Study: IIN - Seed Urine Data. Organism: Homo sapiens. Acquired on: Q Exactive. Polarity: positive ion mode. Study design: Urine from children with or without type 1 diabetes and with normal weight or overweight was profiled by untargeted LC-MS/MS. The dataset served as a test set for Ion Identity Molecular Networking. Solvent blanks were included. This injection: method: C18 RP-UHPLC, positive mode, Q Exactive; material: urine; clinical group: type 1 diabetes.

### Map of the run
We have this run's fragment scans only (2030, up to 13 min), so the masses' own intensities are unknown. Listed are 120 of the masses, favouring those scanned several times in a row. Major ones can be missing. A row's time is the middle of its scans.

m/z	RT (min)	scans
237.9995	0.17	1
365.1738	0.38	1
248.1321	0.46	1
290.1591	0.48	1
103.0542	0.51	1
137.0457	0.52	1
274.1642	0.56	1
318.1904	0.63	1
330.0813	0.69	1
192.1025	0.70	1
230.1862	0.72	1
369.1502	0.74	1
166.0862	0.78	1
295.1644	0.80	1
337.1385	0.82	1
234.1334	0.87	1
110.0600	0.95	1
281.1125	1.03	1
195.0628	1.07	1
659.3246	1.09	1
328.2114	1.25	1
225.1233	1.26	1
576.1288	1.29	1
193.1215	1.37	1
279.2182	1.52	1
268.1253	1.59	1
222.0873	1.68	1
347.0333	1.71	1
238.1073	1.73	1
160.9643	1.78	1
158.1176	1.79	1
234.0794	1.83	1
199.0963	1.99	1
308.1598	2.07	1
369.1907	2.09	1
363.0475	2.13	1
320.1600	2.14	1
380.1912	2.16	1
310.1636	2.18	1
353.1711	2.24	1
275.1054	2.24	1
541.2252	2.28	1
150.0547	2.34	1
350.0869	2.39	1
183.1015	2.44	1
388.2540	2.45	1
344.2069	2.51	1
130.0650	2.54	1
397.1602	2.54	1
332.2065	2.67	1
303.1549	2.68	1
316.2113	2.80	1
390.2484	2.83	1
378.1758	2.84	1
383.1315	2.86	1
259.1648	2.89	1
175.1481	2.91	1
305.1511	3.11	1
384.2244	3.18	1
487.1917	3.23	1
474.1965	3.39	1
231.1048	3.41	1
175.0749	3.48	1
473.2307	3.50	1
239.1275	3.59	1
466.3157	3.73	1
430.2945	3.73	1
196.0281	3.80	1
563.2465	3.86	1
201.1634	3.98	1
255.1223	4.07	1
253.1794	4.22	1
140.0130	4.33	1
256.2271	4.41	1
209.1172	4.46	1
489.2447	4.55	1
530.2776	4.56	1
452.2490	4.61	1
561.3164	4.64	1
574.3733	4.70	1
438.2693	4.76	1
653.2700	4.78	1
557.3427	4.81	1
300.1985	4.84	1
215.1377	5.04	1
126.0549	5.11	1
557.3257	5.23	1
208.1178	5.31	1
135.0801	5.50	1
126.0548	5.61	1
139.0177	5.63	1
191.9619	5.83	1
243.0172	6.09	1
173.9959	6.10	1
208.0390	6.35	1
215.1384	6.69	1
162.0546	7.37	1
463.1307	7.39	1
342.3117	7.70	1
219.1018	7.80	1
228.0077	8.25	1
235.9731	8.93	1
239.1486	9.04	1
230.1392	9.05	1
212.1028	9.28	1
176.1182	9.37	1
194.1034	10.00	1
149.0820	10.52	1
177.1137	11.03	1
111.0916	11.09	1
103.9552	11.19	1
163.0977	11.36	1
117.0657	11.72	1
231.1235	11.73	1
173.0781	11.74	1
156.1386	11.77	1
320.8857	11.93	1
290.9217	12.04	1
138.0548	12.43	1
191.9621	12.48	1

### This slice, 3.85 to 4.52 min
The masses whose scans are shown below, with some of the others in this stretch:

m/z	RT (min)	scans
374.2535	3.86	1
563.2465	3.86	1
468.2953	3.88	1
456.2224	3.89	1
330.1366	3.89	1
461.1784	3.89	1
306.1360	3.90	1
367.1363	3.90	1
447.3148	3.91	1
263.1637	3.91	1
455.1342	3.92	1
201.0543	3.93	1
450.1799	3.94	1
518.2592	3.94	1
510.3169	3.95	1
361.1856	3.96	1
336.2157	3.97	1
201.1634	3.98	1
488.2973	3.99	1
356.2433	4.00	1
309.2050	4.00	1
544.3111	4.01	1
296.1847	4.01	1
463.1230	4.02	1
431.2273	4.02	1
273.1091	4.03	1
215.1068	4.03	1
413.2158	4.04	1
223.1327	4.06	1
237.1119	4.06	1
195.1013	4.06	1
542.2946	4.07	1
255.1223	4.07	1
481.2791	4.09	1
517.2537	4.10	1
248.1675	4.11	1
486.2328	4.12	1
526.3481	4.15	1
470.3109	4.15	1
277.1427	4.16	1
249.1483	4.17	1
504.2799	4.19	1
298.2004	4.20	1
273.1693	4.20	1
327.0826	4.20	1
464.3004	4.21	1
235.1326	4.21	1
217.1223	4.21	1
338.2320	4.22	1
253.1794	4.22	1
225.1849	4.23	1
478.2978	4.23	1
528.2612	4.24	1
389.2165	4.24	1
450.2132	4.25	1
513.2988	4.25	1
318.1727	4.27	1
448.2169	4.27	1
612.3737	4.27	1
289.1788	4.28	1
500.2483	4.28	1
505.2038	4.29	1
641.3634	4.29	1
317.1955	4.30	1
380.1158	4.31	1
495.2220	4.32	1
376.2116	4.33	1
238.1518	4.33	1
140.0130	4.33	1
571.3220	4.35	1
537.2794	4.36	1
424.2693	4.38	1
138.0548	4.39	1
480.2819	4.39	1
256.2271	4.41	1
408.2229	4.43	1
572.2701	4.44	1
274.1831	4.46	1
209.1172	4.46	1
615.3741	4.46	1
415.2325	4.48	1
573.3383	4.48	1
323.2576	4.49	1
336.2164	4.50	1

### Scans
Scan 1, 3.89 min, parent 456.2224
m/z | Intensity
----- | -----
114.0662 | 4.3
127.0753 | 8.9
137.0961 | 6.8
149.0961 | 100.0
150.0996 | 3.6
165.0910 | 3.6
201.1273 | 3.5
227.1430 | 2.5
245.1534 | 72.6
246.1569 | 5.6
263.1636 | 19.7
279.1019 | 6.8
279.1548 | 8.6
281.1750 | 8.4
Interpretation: C22H34NO9+; most likely C22H30O9 as [M+NH4]+. No structure assigned. Likely class: Organooxygen compounds.
Peak assignments: 281.1750 C16H25O4+; 263.1636 C16H23O3+; 245.1534 C16H21O2+; 149.0961 C10H13O+; 137.0961 C9H13O+; 127.0753 C7H11O2+

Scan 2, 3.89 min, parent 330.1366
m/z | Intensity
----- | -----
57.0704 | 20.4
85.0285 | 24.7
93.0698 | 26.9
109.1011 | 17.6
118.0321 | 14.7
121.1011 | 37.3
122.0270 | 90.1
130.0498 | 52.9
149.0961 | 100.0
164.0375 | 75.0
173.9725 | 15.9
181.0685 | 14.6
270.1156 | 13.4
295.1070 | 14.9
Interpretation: C15H24NO5S+; most likely C15H23NO5S as [M+H]+. No structure assigned.
Peak assignments: 270.1156 C13H20NO3S+ (C2H4O2 lost); 181.0685 C10H13OS+; 164.0375 C5H10NO3S+; 149.0961 C10H13O+; 130.0498 C5H8NO3+; 122.0270 C3H8NO2S+; 121.1011 C9H13+; 118.0321 C4H8NOS+; 109.1011 C8H13+; 93.0698 C7H9+; 85.0285 C4H5O2+; 57.0704 C4H9+

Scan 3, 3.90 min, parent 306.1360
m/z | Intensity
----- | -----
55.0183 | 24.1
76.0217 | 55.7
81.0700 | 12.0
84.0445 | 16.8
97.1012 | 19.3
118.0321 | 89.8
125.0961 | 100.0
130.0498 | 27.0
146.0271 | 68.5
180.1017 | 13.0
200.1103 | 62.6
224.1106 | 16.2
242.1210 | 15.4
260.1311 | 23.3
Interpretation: C13H24NO5S+; most likely C13H23NO5S as [M+H]+. No structure assigned. Likely class: Carboxylic acids and derivatives.
Peak assignments: 260.1311 C12H22NO3S+ (CH2O2 lost); 242.1210 C12H20NO2S+ (CH2O2 + H2O lost); 224.1106 C12H18NOS+; 200.1103 C10H18NOS+; 180.1017 C10H14NO2+; 146.0271 C5H8NO2S+; 130.0498 C5H8NO3+; 125.0961 C8H13O+; 118.0321 C4H8NOS+; 97.1012 C7H13+; 84.0445 C4H6NO+; 81.0700 C6H9+; 76.0217 C2H6NS+; 55.0183 C3H3O+

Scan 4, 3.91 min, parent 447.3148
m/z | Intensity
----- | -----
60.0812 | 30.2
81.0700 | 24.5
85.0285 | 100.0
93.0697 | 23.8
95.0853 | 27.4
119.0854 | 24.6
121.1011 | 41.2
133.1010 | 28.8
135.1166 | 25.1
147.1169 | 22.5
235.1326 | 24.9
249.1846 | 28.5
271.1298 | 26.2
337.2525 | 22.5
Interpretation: Fragments with one fitting formula: 147.1169 C11H15+, 135.1166 C10H15+, 133.1010 C10H13+, 121.1011 C9H13+, 119.0854 C9H11+, 95.0853 C7H11+, 93.0697 C7H9+, 85.0285 C4H5O2+, 81.0700 C6H9+, 60.0812 C3H10N+. Commonly read as 85.0285 (the acylcarnitine marker), though other structures fit. No confident formula. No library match.

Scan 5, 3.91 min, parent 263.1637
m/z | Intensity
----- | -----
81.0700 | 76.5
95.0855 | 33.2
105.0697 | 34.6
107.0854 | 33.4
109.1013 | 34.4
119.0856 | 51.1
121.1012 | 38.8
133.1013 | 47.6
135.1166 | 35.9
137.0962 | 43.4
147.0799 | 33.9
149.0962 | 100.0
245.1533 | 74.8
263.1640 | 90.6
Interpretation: The ion is C16H23O3+.
Peak assignments: 263.1640 precursor; 245.1533 C16H21O2+ (H2O lost); 149.0962 C10H13O+; 147.0799 C10H11O+; 137.0962 C9H13O+; 135.1166 C10H15+; 133.1013 C10H13+; 121.1012 C9H13+; 119.0856 C9H11+; 109.1013 C8H13+; 107.0854 C8H11+; 105.0697 C8H9+; 95.0855 C7H11+; 81.0700 C6H9+

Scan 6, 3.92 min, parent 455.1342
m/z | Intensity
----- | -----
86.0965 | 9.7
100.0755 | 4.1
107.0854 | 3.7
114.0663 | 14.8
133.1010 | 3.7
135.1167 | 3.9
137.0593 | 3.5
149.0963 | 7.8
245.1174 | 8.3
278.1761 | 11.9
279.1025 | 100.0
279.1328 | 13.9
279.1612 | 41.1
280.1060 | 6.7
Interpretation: Mass differences fit C6H8O6 to 279.1025. Fragments with one fitting formula: 149.0963 C10H13O+, 114.0663 C4H8N3O+, 86.0965 C5H12N+. No confident formula. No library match.

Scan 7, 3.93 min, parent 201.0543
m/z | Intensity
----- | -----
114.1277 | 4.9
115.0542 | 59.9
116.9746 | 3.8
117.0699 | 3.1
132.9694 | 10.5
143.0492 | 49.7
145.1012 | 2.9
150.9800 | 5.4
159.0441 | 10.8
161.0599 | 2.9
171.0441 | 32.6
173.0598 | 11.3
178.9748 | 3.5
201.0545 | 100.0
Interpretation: The ion is C12H9O3+.
Peak assignments: 201.0545 precursor; 173.0598 C11H9O2+ (CO lost); 171.0441 C11H7O2+ (CH2O lost); 159.0441 C10H7O2+ (C2H2O lost); 143.0492 C10H7O+ (C2H2O2 lost); 117.0699 C9H9+ (C3O3 lost); 115.0542 C9H7+ (C3H2O3 lost)

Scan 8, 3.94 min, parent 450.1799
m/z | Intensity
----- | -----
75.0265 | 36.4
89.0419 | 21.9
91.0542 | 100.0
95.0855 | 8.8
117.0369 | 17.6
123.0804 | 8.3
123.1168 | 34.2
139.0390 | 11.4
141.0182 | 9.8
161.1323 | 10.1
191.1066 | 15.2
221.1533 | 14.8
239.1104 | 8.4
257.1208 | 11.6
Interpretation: Fragments with one fitting formula: 161.1323 C12H17+, 139.0390 C7H7O3+, 123.1168 C9H15+, 123.0804 C8H11O+, 95.0855 C7H11+, 91.0542 C7H7+. Commonly read as 91.0542 (benzyl or tropylium), though other structures fit. Candidate ion formulas, none certain: C19H32NO9S+, score 0.26. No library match.

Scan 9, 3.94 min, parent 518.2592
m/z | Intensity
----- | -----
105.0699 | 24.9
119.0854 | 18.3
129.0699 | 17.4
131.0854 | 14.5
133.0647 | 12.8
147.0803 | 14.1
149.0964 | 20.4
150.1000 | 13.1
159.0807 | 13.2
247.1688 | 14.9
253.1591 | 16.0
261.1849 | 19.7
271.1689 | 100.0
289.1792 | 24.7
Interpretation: C24H40NO11+; most likely C24H36O11 as [M+NH4]+. No structure assigned.
Peak assignments: 289.1792 C18H25O3+; 271.1689 C18H23O2+; 261.1849 C17H25O2+; 253.1591 C18H21O+; 247.1688 C16H23O2+; 159.0807 C11H11O+; 149.0964 C10H13O+; 147.0803 C10H11O+; 133.0647 C9H9O+; 131.0854 C10H11+; 129.0699 C10H9+; 119.0854 C9H11+; 105.0699 C8H9+

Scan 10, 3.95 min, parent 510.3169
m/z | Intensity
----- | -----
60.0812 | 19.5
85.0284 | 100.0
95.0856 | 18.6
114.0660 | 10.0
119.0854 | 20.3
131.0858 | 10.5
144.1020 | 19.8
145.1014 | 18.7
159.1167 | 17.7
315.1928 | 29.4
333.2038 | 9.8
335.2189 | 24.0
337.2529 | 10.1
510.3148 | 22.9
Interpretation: Fragments with one fitting formula: 159.1167 C12H15+, 145.1014 C11H13+, 144.1020 C7H14NO2+, 131.0858 C10H11+, 119.0854 C9H11+, 114.0660 C4H8N3O+, 95.0856 C7H11+, 85.0284 C4H5O2+, 60.0812 C3H10N+. Commonly read as 85.0284 (the acylcarnitine marker), though other structures fit. Candidate ion formulas, none certain: C26H44N3O7+, score 0.36. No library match.

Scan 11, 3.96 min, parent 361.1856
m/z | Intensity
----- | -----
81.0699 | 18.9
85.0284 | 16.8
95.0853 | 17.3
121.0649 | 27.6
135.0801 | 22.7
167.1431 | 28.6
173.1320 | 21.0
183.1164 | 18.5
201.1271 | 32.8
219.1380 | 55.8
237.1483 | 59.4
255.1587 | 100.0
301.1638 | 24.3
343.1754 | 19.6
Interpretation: The ion is C17H29O8+.
Peak assignments: 343.1754 C17H27O7+ (H2O lost); 301.1638 C15H25O6+ (C2H4O2 lost); 255.1587 C14H23O4+; 237.1483 C14H21O3+; 219.1380 C14H19O2+; 201.1271 C14H17O+; 183.1164 C14H15+; 173.1320 C13H17+; 167.1431 C11H19O+; 135.0801 C9H11O+; 121.0649 C8H9O+; 95.0853 C7H11+; 85.0284 C4H5O2+; 81.0699 C6H9+

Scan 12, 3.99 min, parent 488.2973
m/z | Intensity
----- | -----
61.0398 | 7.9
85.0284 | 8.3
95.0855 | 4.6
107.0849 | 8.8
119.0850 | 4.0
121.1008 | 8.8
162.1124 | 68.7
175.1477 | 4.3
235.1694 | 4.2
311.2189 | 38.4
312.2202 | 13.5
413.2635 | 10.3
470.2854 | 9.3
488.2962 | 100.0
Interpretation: [M+Na]+ of C26H43NO6; probably glycocholic acid, CC(CCC(=O)NCC(=O)O)C1CCC2C3C(O)CC4CC(O)CCC4(C)C3CC(O)C12C or a near isomer. Likely class: Steroids and steroid derivatives. Another ion of the same compound would help confirm this.
Peak assignments: 488.2962 precursor; 470.2854 C26H41NNaO5+ (H2O lost); 311.2189 C16H32NaO4+; 235.1694 C15H23O2+; 175.1477 C13H19+; 162.1124 C7H16NO3+; 121.1008 C9H13+; 119.0850 C9H11+; 107.0849 C8H11+; 95.0855 C7H11+; 85.0284 C4H5O2+

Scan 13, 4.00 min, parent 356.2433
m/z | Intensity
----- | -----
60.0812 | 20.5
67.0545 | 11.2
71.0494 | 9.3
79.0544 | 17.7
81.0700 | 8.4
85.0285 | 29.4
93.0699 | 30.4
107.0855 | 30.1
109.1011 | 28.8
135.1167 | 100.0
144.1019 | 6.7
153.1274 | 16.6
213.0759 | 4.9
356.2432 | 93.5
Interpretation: C19H34NO5+; most likely C19H33NO5 as [M+H]+. No structure assigned.
Peak assignments: 356.2432 precursor; 213.0759 C10H13O5+; 153.1274 C10H17O+; 144.1019 C7H14NO2+; 135.1167 C10H15+; 109.1011 C8H13+; 107.0855 C8H11+; 93.0699 C7H9+; 85.0285 C4H5O2+; 81.0700 C6H9+; 79.0544 C6H7+; 71.0494 C4H7O+; 67.0545 C5H7+; 60.0812 C3H10N+

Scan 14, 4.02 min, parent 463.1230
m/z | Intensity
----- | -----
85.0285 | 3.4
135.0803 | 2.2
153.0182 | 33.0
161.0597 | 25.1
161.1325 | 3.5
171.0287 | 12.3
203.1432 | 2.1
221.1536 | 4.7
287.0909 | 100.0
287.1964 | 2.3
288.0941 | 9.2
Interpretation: The ion is C22H23O11+. Likely class: Flavonoids.
Peak assignments: 287.0909 C16H15O5+; 171.0287 C7H7O5+; 161.0597 C10H9O2+; 153.0182 C7H5O4+

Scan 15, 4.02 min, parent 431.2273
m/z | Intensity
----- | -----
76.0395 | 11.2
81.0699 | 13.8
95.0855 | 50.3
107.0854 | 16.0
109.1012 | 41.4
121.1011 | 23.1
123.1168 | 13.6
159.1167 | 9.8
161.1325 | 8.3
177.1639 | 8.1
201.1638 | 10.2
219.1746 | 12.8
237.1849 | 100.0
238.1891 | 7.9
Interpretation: The ion is C21H35O9+.
Peak assignments: 237.1849 C15H25O2+; 219.1746 C15H23O+; 201.1638 C15H21+; 177.1639 C13H21+; 161.1325 C12H17+; 159.1167 C12H15+; 123.1168 C9H15+; 121.1011 C9H13+; 109.1012 C8H13+; 107.0854 C8H11+; 95.0855 C7H11+; 81.0699 C6H9+

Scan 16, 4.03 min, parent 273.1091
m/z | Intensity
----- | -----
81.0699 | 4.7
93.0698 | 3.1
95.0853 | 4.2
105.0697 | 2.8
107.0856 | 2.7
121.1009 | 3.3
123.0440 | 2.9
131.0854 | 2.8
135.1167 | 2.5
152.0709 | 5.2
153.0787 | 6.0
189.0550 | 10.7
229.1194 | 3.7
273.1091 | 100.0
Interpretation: Mass differences fit CO2 to 229.1194. Fragments with one fitting formula: 152.0709 C8H10NO2+, 135.1167 C10H15+, 131.0854 C10H11+, 123.0440 C7H7O2+, 121.1009 C9H13+, 107.0856 C8H11+, 105.0697 C8H9+, 95.0853 C7H11+, 93.0698 C7H9+, 81.0699 C6H9+. No confident formula. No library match.

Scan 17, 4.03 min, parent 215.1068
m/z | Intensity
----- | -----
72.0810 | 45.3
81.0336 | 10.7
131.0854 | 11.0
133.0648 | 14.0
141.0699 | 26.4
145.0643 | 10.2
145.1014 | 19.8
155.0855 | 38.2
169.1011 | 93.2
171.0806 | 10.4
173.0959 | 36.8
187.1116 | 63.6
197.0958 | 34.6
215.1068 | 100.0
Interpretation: The ion is C14H15O2+.
Peak assignments: 215.1068 precursor; 197.0958 C14H13O+ (H2O lost); 187.1116 C13H15O+ (CO lost); 173.0959 C12H13O+ (C2H2O lost); 171.0806 C12H11O+ (C2H4O lost); 169.1011 C13H13+ (CH2O2 lost); 155.0855 C12H11+ (C2H4O2 lost); 145.1014 C11H13+ (C3H2O2 lost); 145.0643 C10H9O+ (C4H6O lost); 141.0699 C11H9+ (C3H6O2 lost); 133.0648 C9H9O+ (C5H6O lost); 131.0854 C10H11+ (C4H4O2 lost); 81.0336 C5H5O+

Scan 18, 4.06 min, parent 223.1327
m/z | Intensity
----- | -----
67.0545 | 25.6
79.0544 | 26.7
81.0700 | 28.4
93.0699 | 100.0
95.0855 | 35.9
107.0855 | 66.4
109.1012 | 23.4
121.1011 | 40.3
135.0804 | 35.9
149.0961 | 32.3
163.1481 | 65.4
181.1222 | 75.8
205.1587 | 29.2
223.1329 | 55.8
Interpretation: The ion is C13H19O3+.
Peak assignments: 223.1329 precursor; 181.1222 C11H17O2+ (C2H2O lost); 149.0961 C10H13O+ (C3H6O2 lost); 135.0804 C9H11O+ (C4H8O2 lost); 121.1011 C9H13+; 109.1012 C8H13+; 107.0855 C8H11+; 95.0855 C7H11+; 93.0699 C7H9+; 81.0700 C6H9+; 79.0544 C6H7+; 67.0545 C5H7+

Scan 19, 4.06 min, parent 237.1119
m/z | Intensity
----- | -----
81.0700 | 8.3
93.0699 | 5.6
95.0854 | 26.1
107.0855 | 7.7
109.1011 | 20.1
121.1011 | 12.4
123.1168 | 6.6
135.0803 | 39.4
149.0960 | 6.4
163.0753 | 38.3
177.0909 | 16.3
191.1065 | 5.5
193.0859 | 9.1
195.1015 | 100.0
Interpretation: The ion is C13H17O4+.
Peak assignments: 195.1015 C11H15O3+ (C2H2O lost); 193.0859 C11H13O3+ (C2H4O lost); 191.1065 C12H15O2+ (CH2O2 lost); 177.0909 C11H13O2+ (C2H4O2 lost); 163.0753 C10H11O2+ (C3H6O2 lost); 149.0960 C10H13O+ (C3H4O3 lost); 135.0803 C9H11O+; 123.1168 C9H15+; 121.1011 C9H13+; 109.1011 C8H13+; 107.0855 C8H11+; 95.0854 C7H11+; 93.0699 C7H9+; 81.0700 C6H9+

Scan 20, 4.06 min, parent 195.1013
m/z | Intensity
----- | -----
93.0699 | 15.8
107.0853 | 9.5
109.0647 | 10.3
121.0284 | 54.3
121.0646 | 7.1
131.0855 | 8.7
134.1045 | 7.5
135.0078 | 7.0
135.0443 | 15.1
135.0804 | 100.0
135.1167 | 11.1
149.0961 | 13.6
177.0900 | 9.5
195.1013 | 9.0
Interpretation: The ion is C11H15O3+.
Peak assignments: 195.1013 precursor; 177.0900 C11H13O2+ (H2O lost); 149.0961 C10H13O+ (CH2O2 lost); 135.0804 C9H11O+ (C2H4O2 lost); 135.0443 C8H7O2+ (C3H8O lost); 131.0855 C10H11+ (CH2O2 + H2O lost); 121.0646 C8H9O+ (C3H6O2 lost); 121.0284 C7H5O2+ (C4H10O lost); 109.0647 C7H9O+ (C4H6O2 lost); 107.0853 C8H11+ (C3H4O3 lost); 93.0699 C7H9+

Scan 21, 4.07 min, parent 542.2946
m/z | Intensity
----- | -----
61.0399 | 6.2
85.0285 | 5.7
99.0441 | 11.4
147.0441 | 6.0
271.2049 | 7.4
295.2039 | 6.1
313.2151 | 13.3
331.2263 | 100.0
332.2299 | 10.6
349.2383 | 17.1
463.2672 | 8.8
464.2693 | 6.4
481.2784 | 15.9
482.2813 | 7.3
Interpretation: C27H44NO10+; most likely C27H40O10 as [M+NH4]+. No structure assigned.
Chance of each structure for C27H40O10 [M+NH4]+: CC12CC(=O)C3C(CCC4CC(O)CCC43C)C1CCC2C(=O)COC1OC(C(=O)O)C(O)C(O)C1O: 0.07; CC12CC(=O)C3C(CCC4CC(OC5OC(C(=O)O)C(O)C(O)C5O)CCC43C)C1CCC2C(=O)CO: 0.06; none of these: 0.87
Peak assignments: 481.2784 C26H41O8+ (CH3NO2 lost); 463.2672 C26H39O7+ (CH5NO3 lost); 349.2383 C21H33O4+; 331.2263 C21H31O3+; 313.2151 C21H29O2+; 271.2049 C19H27O+; 147.0441 C9H7O2+; 99.0441 C5H7O2+; 85.0285 C4H5O2+

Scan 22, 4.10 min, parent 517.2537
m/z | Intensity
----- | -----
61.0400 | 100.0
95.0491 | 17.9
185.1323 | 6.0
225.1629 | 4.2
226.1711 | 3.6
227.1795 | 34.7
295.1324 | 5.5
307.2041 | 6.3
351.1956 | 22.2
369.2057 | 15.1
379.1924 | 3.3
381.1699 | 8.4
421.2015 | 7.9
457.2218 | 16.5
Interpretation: Candidate ion formulas, none certain: C27H37N2O8+, score 0.50. Under C27H37N2O8+: fragment formulas: 457.2218 C26H33O7+, 421.2015 C26H29O5+, 381.1699 C23H25O5+, 369.2057 C23H29O4+, 351.1956 C23H27O3+, 307.2041 C22H27O+, 295.1324 C19H19O3+, 227.1795 C17H23+, 225.1629 C17H21+, 185.1323 C14H17+, 95.0491 C6H7O+. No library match.

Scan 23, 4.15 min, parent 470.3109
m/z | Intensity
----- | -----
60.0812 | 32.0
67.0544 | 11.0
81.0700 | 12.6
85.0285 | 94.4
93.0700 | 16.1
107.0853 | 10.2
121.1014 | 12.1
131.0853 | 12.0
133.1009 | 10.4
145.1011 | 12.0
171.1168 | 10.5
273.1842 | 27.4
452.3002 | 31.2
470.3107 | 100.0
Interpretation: C25H44NO7+; most likely C25H43NO7 as [M+H]+. No structure assigned. Likely class: Fatty Acyls.
Peak assignments: 470.3107 precursor; 452.3002 C25H42NO6+ (H2O lost); 171.1168 C13H15+; 145.1011 C11H13+; 133.1009 C10H13+; 131.0853 C10H11+; 121.1014 C9H13+; 107.0853 C8H11+; 93.0700 C7H9+; 85.0285 C4H5O2+; 81.0700 C6H9+; 67.0544 C5H7+; 60.0812 C3H10N+

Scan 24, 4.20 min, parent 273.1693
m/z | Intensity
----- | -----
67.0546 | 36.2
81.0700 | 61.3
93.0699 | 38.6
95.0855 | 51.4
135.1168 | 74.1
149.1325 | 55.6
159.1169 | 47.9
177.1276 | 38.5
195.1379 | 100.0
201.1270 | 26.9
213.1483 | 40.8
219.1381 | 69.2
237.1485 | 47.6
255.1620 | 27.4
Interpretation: C14H25O5+; most likely C14H24O5 as [M+H]+. No structure assigned.
Chance of each structure for C14H24O5 [M+H]+: 8-[5-(carboxymethyl)oxolan-2-yl]octanoic acid, O=C(O)CCCCCCCC1CCC(CC(=O)O)O1: 0.34; none of these: 0.66
Peak assignments: 237.1485 C14H21O3+ (2 H2O lost); 219.1381 C14H19O2+ (3 H2O lost); 213.1483 C12H21O3+ (C2H4O2 lost); 201.1270 C14H17O+; 195.1379 C12H19O2+ (C2H6O3 lost); 177.1276 C12H17O+; 159.1169 C12H15+; 149.1325 C11H17+; 135.1168 C10H15+; 95.0855 C7H11+; 93.0699 C7H9+; 81.0700 C6H9+; 67.0546 C5H7+

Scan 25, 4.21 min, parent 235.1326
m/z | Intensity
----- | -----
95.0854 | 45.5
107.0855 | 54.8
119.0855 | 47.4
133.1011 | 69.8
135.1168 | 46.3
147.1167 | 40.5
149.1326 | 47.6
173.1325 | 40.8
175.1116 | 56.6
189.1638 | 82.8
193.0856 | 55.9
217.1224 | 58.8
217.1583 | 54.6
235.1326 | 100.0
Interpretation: The ion is C14H19O3+.
Peak assignments: 235.1326 precursor; 217.1224 C14H17O2+ (H2O lost); 193.0856 C11H13O3+ (C3H6 lost); 175.1116 C12H15O+ (C2H4O2 lost); 173.1325 C13H17+ (CH2O3 lost); 149.1326 C11H17+ (C3H2O3 lost); 147.1167 C11H15+ (C3H4O3 lost); 135.1168 C10H15+; 133.1011 C10H13+; 119.0855 C9H11+; 107.0855 C8H11+; 95.0854 C7H11+

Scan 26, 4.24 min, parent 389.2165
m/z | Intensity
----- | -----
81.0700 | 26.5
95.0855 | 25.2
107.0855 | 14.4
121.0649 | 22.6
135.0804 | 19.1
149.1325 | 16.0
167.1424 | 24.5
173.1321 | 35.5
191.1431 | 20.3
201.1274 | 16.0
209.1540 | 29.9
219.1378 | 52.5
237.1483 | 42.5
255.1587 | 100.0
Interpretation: C19H33O8+; most likely C19H32O8 as [M+H]+. No structure assigned.
Peak assignments: 255.1587 C14H23O4+; 237.1483 C14H21O3+; 209.1540 C13H21O2+; 201.1274 C14H17O+; 191.1431 C13H19O+; 173.1321 C13H17+; 167.1424 C11H19O+; 149.1325 C11H17+; 135.0804 C9H11O+; 121.0649 C8H9O+; 107.0855 C8H11+; 95.0855 C7H11+; 81.0700 C6H9+

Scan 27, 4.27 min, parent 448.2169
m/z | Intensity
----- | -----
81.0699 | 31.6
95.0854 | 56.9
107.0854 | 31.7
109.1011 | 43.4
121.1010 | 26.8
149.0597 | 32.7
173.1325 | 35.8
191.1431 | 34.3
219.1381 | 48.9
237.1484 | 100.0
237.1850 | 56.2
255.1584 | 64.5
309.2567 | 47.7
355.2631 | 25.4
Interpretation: C20H34NO10+; most likely C20H30O10 as [M+NH4]+. No structure assigned.
Peak assignments: 255.1584 C14H23O4+; 237.1850 C15H25O2+; 237.1484 C14H21O3+; 219.1381 C14H19O2+; 191.1431 C13H19O+; 173.1325 C13H17+; 149.0597 C9H9O2+; 121.1010 C9H13+; 109.1011 C8H13+; 107.0854 C8H11+; 95.0854 C7H11+; 81.0699 C6H9+

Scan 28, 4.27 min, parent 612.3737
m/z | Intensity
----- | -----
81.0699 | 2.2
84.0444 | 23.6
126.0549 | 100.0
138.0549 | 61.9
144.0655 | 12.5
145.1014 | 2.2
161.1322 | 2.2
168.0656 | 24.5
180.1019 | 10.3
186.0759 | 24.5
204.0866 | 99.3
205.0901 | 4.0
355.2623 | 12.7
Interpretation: C32H54NO10+; most likely C32H53NO10 as [M+H]+. No structure assigned. Likely class: Steroids and steroid derivatives.
Chance of each structure for C32H53NO10 [M+H]+: CC(=O)NC1C(OC2CCC3(C)C(C2)C(O)C(O)C2C4CCC(C(C)CCC(=O)O)C4(C)CCC23)OC(CO)C(O)C1O: 0.12; CC(=O)NC1C(OC2CCC3(C)C(C2)CC(O)C2C3CC(O)C3(C)C(C(C)CCC(=O)O)CCC23)OC(CO)C(O)C1O: 0.11; CC(=O)NC1C(OC2C(O)C3C4CCC(C(C)CCC(=O)O)C4(C)CCC3C3(C)CCC(O)CC23)OC(CO)C(O)C1O (in silico): 0.06; none of these: 0.71
Peak assignments: 355.2623 C24H35O2+; 204.0866 C8H14NO5+; 186.0759 C8H12NO4+; 180.1019 C10H14NO2+; 168.0656 C8H10NO3+; 144.0655 C6H10NO3+; 138.0549 C7H8NO2+; 126.0549 C6H8NO2+; 84.0444 C4H6NO+

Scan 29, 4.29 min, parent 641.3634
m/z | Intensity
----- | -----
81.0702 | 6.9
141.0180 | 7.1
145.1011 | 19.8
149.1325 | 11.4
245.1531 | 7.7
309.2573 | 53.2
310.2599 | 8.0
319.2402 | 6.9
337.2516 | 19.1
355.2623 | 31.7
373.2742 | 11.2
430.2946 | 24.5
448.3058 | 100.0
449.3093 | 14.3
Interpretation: C32H53N2O11+; most likely C32H49NO11 as [M+NH4]+. No structure assigned. Likely class: Steroids and steroid derivatives.
Chance of each structure for C32H49NO11 [M+NH4]+: CC(CCC(=O)NCC(=O)O)C1CCC2C3CCC4CC(OC(=O)C(O)C(O)C(O)C(O)C=O)CCC4(C)C3CC(=O)C12C (in silico): 0.08; CC(CCC(=O)NCC(=O)O)C1CCC2C3CCC4CC(OC5OC(C(=O)O)C(O)C(O)C5O)CCC4(C)C3CC(=O)C12C (in silico): 0.06; none of these: 0.86
Peak assignments: 448.3058 C26H42NO5+; 430.2946 C26H40NO4+; 373.2742 C24H37O3+; 355.2623 C24H35O2+; 337.2516 C24H33O+; 309.2573 C23H33+; 245.1531 C16H21O2+; 149.1325 C11H17+; 145.1011 C11H13+; 141.0180 C6H5O4+; 81.0702 C6H9+

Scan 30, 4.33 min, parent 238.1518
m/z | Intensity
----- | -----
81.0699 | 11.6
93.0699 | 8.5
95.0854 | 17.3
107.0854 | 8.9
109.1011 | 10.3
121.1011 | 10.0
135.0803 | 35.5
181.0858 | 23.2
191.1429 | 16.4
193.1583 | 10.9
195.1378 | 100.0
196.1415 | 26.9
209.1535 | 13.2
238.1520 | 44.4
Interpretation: The ion is C14H21O3+. What was isolated is the M+1 isotope of that ion.

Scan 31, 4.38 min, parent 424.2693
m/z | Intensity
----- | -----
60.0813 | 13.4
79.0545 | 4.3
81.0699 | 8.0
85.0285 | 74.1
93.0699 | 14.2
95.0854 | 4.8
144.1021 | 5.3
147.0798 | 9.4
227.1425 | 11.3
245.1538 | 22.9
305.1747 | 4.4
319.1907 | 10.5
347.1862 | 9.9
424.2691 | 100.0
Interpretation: [M+H]+ of CAR 16:4;O2, C23H37NO6 (rule-based lipid annotation). Only the carbons, unsaturation and extra oxygens of the chain are known.
Peak assignments: 424.2691 precursor; 347.1862 C20H27O5+; 319.1907 C19H27O4+; 305.1747 C18H25O4+; 245.1538 C16H21O2+; 227.1425 C16H19O+; 147.0798 C10H11O+; 144.1021 C7H14NO2+; 95.0854 C7H11+; 93.0699 C7H9+; 85.0285 C4H5O2+; 81.0699 C6H9+; 79.0545 C6H7+; 60.0813 C3H10N+

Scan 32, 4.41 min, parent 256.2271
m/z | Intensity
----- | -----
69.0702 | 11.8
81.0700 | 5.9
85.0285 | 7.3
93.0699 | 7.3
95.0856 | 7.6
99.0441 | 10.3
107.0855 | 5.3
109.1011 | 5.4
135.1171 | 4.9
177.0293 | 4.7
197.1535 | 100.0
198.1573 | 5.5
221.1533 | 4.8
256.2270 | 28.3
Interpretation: C15H30NO2+; most likely C15H30NO2 as [M]+. No structure assigned.
Peak assignments: 256.2270 precursor; 197.1535 C12H21O2+ (C3H9N lost); 135.1171 C10H15+; 109.1011 C8H13+; 107.0855 C8H11+; 99.0441 C5H7O2+; 95.0856 C7H11+; 93.0699 C7H9+; 85.0285 C4H5O2+; 81.0700 C6H9+; 69.0702 C5H9+

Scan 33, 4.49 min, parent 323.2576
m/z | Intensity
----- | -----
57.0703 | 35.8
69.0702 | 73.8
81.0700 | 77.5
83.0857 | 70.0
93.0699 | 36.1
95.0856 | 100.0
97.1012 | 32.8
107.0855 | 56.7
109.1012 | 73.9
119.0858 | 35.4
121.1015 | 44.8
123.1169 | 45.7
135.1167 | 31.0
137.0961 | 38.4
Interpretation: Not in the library, but it fragments like FA 20:4 offset by +18.0106 = +H2O. Ion formula C20H35O3+. Likely change: water added: a hydrated form, or a less dehydrated ion of the same compound. Treat the relationship as a lead only.
Peak assignments: 137.0961 C9H13O+; 135.1167 C10H15+; 123.1169 C9H15+; 121.1015 C9H13+; 119.0858 C9H11+; 109.1012 C8H13+; 107.0855 C8H11+; 97.1012 C7H13+; 95.0856 C7H11+; 93.0699 C7H9+; 83.0857 C6H11+; 81.0700 C6H9+; 69.0702 C5H9+; 57.0703 C4H9+

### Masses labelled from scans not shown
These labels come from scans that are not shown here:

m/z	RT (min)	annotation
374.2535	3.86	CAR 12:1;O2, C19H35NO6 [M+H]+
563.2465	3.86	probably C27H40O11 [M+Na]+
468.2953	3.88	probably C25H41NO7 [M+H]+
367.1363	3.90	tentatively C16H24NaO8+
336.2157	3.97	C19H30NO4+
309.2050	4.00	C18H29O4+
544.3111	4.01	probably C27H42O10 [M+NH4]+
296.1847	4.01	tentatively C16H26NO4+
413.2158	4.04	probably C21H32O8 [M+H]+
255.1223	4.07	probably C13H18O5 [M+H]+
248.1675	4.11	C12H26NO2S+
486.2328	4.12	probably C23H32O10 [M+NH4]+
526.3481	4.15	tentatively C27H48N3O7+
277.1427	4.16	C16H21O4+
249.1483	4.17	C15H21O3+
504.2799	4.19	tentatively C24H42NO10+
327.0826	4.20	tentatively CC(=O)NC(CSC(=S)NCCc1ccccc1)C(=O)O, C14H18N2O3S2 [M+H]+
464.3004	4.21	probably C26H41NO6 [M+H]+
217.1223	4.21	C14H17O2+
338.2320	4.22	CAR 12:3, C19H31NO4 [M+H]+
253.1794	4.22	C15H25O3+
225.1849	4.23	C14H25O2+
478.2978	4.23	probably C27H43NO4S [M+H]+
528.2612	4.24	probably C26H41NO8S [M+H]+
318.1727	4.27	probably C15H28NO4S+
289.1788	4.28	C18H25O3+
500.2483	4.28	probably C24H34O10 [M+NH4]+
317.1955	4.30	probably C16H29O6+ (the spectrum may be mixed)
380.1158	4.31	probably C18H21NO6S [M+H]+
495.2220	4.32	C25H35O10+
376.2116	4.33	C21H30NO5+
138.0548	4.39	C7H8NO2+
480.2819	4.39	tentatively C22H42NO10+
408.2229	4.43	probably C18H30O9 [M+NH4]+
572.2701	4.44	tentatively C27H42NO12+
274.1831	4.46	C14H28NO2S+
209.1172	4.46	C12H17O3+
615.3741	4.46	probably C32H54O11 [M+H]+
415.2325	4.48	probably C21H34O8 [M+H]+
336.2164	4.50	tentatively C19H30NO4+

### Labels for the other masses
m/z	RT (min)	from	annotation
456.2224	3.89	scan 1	probably C22H30O9 [M+NH4]+
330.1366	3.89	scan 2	probably C15H23NO5S [M+H]+
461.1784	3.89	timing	probably [M+Na]+ of the molecule that gives 456.2224 (C22H30O9)
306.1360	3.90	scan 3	probably C13H23NO5S [M+H]+
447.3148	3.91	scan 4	no label
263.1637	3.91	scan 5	C16H23O3+
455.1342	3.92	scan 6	no label
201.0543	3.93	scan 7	C12H9O3+
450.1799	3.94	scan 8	no label
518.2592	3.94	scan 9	probably C24H36O11 [M+NH4]+
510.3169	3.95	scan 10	no label
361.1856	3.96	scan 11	C17H29O8+
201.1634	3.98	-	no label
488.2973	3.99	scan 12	likely glycocholic acid or an isomer, C26H43NO6 [M+Na]+
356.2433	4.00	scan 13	probably C19H33NO5 [M+H]+
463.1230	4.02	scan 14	C22H23O11+
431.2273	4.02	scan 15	C21H35O9+
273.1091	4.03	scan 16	no label
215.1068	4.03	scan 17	C14H15O2+
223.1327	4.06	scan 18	C13H19O3+
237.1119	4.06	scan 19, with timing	probably [M+H-H2O]+ of the molecule that gives 255.1223 (C13H18O5)
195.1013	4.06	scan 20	C11H15O3+
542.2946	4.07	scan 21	probably C27H40O10 [M+NH4]+
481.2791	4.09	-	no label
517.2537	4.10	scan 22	no label
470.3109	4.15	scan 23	probably C25H43NO7 [M+H]+
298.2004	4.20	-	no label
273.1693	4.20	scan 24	probably C14H24O5 [M+H]+
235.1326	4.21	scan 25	C14H19O3+
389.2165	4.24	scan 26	probably C19H32O8 [M+H]+
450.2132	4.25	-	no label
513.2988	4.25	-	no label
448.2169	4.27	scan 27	probably C20H30O10 [M+NH4]+
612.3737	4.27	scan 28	probably C32H53NO10 [M+H]+
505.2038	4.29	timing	probably [M+Na]+ of the molecule that gives 500.2483 (C24H34O10)
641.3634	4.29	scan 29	probably C32H49NO11 [M+NH4]+
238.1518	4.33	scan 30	perhaps an isotope peak of C14H21O3+
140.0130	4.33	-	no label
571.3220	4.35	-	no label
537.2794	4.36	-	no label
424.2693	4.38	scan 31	CAR 16:4;O2, C23H37NO6 [M+H]+
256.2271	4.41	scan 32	probably C15H30NO2 [M]+
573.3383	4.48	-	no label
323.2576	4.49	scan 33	C20H35O3+

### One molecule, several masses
- At 3.89 min, 2 masses probably come from one molecule, C22H30O9: 456.2224 [M+NH4]+ and 461.1784 [M+Na]+.
- At 4.07 min, 2 masses probably come from one molecule, C13H18O5: 255.1223 [M+H]+ and 237.1119 [M+H-H2O]+.
- At 4.28 min, 2 masses probably come from one molecule, C24H34O10: 500.2483 [M+NH4]+ and 505.2038 [M+Na]+.